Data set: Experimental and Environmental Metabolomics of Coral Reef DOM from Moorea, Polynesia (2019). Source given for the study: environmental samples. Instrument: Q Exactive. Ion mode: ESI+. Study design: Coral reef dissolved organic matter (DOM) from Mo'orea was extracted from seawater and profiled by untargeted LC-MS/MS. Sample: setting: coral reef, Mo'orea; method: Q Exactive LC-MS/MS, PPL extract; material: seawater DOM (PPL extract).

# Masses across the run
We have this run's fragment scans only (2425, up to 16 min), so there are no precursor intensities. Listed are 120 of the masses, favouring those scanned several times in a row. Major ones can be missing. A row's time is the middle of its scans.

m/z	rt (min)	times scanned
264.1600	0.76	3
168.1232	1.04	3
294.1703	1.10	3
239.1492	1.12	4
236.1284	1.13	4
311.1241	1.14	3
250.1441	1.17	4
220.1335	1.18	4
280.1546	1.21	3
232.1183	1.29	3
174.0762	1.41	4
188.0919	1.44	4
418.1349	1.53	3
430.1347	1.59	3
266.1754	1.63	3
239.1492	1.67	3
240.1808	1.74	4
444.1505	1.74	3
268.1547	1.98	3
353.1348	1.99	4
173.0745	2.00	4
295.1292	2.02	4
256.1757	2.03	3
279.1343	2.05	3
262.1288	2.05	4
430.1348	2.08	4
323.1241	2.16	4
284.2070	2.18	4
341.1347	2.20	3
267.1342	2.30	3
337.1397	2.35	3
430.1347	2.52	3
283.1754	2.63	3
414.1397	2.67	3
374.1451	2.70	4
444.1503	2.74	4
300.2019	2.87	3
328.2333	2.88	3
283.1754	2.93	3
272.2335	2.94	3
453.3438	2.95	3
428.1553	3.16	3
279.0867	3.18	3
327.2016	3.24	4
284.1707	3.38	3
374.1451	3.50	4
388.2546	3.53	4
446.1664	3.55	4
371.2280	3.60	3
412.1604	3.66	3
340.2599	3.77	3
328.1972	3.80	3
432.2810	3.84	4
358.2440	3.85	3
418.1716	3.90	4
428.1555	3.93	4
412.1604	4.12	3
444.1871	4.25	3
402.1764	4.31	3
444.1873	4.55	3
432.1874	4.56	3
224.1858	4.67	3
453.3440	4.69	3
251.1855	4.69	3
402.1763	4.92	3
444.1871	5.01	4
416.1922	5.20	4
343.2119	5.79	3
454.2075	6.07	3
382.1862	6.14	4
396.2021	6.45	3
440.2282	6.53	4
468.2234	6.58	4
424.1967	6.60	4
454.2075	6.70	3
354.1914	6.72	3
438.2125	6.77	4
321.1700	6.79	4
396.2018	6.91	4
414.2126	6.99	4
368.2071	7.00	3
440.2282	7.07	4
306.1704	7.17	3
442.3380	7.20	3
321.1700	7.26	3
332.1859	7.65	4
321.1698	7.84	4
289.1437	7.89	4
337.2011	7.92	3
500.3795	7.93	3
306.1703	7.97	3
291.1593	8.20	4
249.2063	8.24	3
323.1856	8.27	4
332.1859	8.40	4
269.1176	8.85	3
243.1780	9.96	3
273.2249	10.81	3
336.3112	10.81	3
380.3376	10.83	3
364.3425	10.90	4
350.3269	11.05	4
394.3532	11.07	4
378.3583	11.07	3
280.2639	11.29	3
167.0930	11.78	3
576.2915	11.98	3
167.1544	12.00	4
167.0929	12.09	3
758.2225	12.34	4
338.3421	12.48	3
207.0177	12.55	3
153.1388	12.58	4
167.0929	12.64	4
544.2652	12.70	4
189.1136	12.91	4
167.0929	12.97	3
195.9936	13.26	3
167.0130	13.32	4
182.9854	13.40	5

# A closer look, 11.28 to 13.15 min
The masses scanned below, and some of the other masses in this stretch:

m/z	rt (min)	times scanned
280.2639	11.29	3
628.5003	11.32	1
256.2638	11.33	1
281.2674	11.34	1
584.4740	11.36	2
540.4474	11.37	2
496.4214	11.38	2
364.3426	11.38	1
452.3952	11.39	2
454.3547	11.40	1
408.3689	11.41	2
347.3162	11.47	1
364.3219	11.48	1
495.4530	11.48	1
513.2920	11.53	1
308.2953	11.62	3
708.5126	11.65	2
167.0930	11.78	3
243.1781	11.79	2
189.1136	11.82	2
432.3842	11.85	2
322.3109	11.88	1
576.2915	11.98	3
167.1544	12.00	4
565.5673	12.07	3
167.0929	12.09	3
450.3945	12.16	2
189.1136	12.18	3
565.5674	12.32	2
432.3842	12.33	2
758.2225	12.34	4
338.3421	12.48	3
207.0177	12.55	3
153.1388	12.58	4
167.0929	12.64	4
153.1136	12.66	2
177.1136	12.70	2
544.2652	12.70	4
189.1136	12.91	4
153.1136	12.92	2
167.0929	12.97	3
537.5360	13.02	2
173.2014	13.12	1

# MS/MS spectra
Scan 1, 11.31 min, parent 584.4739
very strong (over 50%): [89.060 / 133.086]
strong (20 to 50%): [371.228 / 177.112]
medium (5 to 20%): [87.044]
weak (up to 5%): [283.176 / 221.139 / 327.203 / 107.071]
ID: [M+NH4]+ of C30H62O9; a weak lead is CCCCCCCCCCCCCCOCCOCCOCCOCCOCCOCCOCCOCCO or something close to it. Confidence 0.60. Class: Organooxygen compounds.
Peak formulas, by exact mass:
87.044 = C4H7O2+
89.060 = C4H9O2+
133.086 = C6H13O3+
177.112 = C8H17O4+
283.176 = C12H27O7+
371.228 = C16H35O9+

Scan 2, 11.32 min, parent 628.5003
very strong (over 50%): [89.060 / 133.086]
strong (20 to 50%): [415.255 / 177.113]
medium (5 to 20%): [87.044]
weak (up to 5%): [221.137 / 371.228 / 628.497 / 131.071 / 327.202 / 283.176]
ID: [M+NH4]+ of C32H66O10; a weak lead is CCCCCCCCCCCCCCOCCOCCOCCOCCOCCOCCOCCOCCOCCO or something close to it. Confidence 0.66. Class: Organooxygen compounds.
Peak formulas, by exact mass:
87.044 = C4H7O2+
89.060 = C4H9O2+
133.086 = C6H13O3+
177.113 = C8H17O4+
415.255 = C18H39O10+
628.497 = C32H70NO10+ (precursor)

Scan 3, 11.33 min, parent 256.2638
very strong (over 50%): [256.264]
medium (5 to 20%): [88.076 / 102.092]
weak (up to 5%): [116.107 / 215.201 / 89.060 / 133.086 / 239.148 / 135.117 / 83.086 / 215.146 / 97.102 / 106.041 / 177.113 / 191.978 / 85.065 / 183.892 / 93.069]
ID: [M+H]+ of C16H33NO; a weak lead is Palmitamide, CCCCCCCCCCCCCCCC(N)=O or something close to it. Confidence 0.67. Class: Fatty Acyls.
Peak formulas, by exact mass:
83.086 = C6H11+
85.065 = C5H9O+
88.076 = C4H10NO+
93.069 = C7H9+
97.102 = C7H13+
102.092 = C5H12NO+
116.107 = C6H14NO+
135.117 = C10H15+
256.264 = C16H34NO+ (precursor)

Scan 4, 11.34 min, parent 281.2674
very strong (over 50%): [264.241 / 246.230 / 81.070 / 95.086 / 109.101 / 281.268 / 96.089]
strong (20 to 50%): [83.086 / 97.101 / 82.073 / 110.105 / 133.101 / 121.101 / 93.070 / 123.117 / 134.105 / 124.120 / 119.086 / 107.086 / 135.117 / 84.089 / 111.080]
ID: Composition C18H34NO+; not identified further. Confidence 0.98. Class: Fatty Acyls. What was isolated is the M+1 isotope of that ion.

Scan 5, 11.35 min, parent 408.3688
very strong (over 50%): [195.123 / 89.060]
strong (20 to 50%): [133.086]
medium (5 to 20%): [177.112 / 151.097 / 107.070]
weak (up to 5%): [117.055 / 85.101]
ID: [M+NH4]+ of C22H46O5; a weak lead is 2-[2-[2-(2-tetradecoxyethoxy)ethoxy]ethoxy]ethanol, CCCCCCCCCCCCCCOCCOCCOCCOCCO or something close to it. Confidence 0.64. Class: Organooxygen compounds.
Peak formulas, by exact mass:
107.070 = C4H11O3+
151.097 = C6H15O4+
195.123 = C8H19O5+

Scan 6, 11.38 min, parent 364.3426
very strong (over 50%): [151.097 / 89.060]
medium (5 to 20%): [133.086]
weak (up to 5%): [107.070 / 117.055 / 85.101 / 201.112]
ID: [M+NH4]+ of C20H42O4; a weak lead is 2-[2-(2-tetradecoxyethoxy)ethoxy]ethanol, CCCCCCCCCCCCCCOCCOCCOCCO or something close to it. Confidence 0.60. Class: Organooxygen compounds.
Peak formulas, by exact mass:
107.070 = C4H11O3+
151.097 = C6H15O4+

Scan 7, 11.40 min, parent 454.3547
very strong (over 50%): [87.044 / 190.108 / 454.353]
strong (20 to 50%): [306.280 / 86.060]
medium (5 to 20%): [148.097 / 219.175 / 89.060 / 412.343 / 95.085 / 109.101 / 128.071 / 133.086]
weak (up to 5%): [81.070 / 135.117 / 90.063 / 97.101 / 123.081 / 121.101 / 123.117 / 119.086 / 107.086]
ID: By mass alone: 148.097 C6H14NO3+, 133.086 C6H13O3+, 128.071 C6H10NO2+, 109.101 C8H13+, 95.085 C7H11+, 89.060 C4H9O2+, 87.044 C4H7O2+, 86.060 C4H8NO+.

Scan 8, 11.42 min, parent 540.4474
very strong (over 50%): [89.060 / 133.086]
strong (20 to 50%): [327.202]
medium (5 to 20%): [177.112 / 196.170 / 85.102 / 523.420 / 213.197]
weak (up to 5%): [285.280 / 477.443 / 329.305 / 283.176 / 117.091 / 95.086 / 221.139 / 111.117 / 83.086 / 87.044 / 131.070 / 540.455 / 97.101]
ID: [M+NH4]+ of C28H58O8; a weak lead is CCCCCCCCCCCCCCOCCOCCOCCOCCOCCOCCOCCO or something close to it. Confidence 0.58. Class: Organooxygen compounds.
Peak formulas, by exact mass:
85.102 = C6H13+
196.170 = C12H22NO+
285.280 = C18H37O2+
327.202 = C14H31O8+
523.420 = C28H59O8+ (loss of NH3)

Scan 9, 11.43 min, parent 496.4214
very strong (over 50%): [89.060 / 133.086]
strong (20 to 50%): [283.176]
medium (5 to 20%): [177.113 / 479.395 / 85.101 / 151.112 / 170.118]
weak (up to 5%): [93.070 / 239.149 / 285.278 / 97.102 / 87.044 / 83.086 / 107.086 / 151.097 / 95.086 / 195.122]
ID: Likely formula C26H54O7 ([M+NH4]+, ion C26H58NO7+). Confidence 0.89.
Peak formulas, by exact mass:
85.101 = C6H13+
93.070 = C7H9+
151.112 = C10H15O+
170.118 = C9H16NO2+
283.176 = C12H27O7+
479.395 = C26H55O7+ (loss of NH3)

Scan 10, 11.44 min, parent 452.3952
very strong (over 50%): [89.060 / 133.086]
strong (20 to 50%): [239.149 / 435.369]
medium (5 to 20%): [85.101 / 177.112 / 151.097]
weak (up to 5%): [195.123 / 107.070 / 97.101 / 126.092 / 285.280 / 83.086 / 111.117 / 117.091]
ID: Likely CCCCCCCCCCCCCCOCCOCCOCCOCCOCCO or a close isomer (C24H50O6, [M+NH4]+). Confidence 0.74. Class: Organooxygen compounds.
Peak formulas, by exact mass:
85.101 = C6H13+
151.097 = C6H15O4+
195.123 = C8H19O5+
239.149 = C10H23O6+
435.369 = C24H51O6+ (loss of NH3)

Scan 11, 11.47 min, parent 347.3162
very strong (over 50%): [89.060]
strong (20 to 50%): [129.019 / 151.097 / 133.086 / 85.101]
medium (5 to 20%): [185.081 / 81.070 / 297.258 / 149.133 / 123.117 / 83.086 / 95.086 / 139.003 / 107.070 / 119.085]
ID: Elutes with scan 6, and the two masses fit one molecule, C20H42O4, as [M+NH4]+ there and [M+H]+ here. [M+H]+ of C20H42O4; a weak lead is 2-[2-(2-tetradecoxyethoxy)ethoxy]ethanol, CCCCCCCCCCCCCCOCCOCCOCCO or something close to it. Confidence 0.60. Class: Organooxygen compounds.
Peak formulas, by exact mass:
81.070 = C6H9+
83.086 = C6H11+
85.101 = C6H13+
95.086 = C7H11+
107.070 = C4H11O3+
123.117 = C9H15+
149.133 = C11H17+
151.097 = C6H15O4+

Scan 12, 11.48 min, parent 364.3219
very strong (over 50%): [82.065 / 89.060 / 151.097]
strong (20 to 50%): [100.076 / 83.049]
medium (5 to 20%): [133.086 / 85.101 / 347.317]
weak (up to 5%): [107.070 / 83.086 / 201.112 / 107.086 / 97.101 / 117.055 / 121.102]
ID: Composition C23H42NO2+; not identified further. This scan alone may not settle the call. Confidence 0.97.
Peak formulas, by exact mass:
82.065 = C5H8N+
83.049 = C5H7O+
85.101 = C6H13+
100.076 = C5H10NO+

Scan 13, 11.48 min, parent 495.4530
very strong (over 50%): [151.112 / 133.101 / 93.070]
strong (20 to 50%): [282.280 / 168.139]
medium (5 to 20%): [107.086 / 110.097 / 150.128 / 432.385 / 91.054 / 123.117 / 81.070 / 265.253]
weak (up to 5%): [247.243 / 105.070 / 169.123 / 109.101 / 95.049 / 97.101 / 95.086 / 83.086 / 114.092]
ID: Tentative composition C30H59N2O3+. Another ion of the same compound would help confirm this. Confidence 0.61.
Peak formulas, by exact mass:
81.070 = C6H9+
91.054 = C7H7+
93.070 = C7H9+
95.049 = C6H7O+
105.070 = C8H9+
107.086 = C8H11+
109.101 = C8H13+
110.097 = C7H12N+
123.117 = C9H15+
133.101 = C10H13+
150.128 = C10H16N+
151.112 = C10H15O+
168.139 = C10H18NO+
169.123 = C10H17O2+
247.243 = C18H31+
265.253 = C18H33O+
282.280 = C18H36NO+
432.385 = C28H50NO2+

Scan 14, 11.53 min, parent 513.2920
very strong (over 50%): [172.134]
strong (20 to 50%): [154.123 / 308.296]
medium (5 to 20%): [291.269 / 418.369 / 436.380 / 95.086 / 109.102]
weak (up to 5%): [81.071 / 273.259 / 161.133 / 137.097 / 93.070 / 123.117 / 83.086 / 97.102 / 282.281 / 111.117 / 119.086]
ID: By mass alone: 172.134 C9H18NO2+, 154.123 C9H16NO+, 109.102 C8H13+, 95.086 C7H11+.

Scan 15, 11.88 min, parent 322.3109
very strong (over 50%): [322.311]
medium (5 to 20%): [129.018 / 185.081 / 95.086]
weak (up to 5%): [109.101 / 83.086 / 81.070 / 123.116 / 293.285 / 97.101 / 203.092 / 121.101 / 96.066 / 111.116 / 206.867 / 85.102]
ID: Tentative composition C21H40NO+. Another ion of the same compound would help confirm this. Confidence 0.62.
Peak formulas, by exact mass:
81.070 = C6H9+
83.086 = C6H11+
85.102 = C6H13+
95.086 = C7H11+
97.101 = C7H13+
109.101 = C8H13+
111.116 = C8H15+
121.101 = C9H13+
123.116 = C9H15+
293.285 = C20H37O+ (loss of CH3N)
322.311 = C21H40NO+ (precursor)

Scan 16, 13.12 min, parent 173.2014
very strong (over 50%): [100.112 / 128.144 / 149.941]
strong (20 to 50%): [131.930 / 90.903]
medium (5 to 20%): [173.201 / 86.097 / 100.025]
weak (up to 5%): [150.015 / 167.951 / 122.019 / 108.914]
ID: Likely formula C10H24N2 ([M+H]+, ion C10H25N2+). Confidence 0.99. Class: Organonitrogen compounds.
Peak formulas, by exact mass:
86.097 = C5H12N+ (loss of C5H13N)
100.112 = C6H14N+ (loss of C4H11N)
128.144 = C8H18N+ (loss of C2H7N)
173.201 = C10H25N2+ (precursor)

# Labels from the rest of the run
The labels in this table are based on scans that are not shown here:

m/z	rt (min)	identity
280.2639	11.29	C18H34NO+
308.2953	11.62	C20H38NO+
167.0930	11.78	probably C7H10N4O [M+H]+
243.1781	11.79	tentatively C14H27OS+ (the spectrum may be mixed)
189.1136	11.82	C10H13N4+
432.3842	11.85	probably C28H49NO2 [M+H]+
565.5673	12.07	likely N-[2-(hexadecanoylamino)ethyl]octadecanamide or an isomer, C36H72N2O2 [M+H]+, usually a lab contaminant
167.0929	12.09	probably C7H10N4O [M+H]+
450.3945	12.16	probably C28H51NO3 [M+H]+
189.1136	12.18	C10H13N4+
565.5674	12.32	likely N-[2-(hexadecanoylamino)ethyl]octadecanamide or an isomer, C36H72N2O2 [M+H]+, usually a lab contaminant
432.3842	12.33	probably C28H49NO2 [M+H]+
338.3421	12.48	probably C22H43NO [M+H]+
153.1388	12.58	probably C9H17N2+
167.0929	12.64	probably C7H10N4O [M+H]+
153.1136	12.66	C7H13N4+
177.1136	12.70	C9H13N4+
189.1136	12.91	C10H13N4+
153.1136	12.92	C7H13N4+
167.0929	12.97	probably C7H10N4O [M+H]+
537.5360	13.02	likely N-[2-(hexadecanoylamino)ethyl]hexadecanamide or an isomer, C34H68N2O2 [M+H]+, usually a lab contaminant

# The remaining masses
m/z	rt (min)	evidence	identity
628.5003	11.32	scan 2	tentatively CCCCCCCCCCCCCCOCCOCCOCCOCCOCCOCCOCCOCCOCCO or an isomer, C32H66O10 [M+NH4]+, usually a lab contaminant
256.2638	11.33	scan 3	tentatively Palmitamide or an isomer, C16H33NO [M+H]+, usually a lab contaminant
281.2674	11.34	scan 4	perhaps an isotope peak of C18H34NO+
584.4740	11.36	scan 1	tentatively CCCCCCCCCCCCCCOCCOCCOCCOCCOCCOCCOCCOCCO or an isomer, C30H62O9 [M+NH4]+, usually a lab contaminant
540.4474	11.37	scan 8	tentatively CCCCCCCCCCCCCCOCCOCCOCCOCCOCCOCCOCCO or an isomer, C28H58O8 [M+NH4]+, usually a lab contaminant
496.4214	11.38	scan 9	probably C26H54O7 [M+NH4]+, in a PEG-type series, so probably a contaminant
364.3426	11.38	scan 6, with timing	probably [M+NH4]+ of the molecule that gives 347.3162 (tentatively 2-[2-(2-tetradecoxyethoxy)ethoxy]ethanol or an isomer), usually a lab contaminant
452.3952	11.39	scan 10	likely CCCCCCCCCCCCCCOCCOCCOCCOCCOCCO or an isomer, C24H50O6 [M+NH4]+, usually a lab contaminant
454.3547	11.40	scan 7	unknown
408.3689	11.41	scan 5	tentatively 2-[2-[2-(2-tetradecoxyethoxy)ethoxy]ethoxy]ethanol or an isomer, C22H46O5 [M+NH4]+, usually a lab contaminant
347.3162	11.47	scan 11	tentatively 2-[2-(2-tetradecoxyethoxy)ethoxy]ethanol or an isomer, C20H42O4 [M+H]+, usually a lab contaminant
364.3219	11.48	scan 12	probably C23H42NO2+
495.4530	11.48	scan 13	tentatively C30H59N2O3+
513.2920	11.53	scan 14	unknown
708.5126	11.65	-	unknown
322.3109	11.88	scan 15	tentatively C21H40NO+
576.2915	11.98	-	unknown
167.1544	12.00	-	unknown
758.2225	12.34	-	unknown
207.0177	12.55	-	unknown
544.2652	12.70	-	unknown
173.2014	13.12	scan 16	probably C10H24N2 [M+H]+

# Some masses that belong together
- At 11.47 min, 2 masses probably come from one molecule, tentatively 2-[2-(2-tetradecoxyethoxy)ethoxy]ethanol or an isomer (C20H42O4), usually a lab contaminant: 347.3162 [M+H]+ and 364.3426 [M+NH4]+.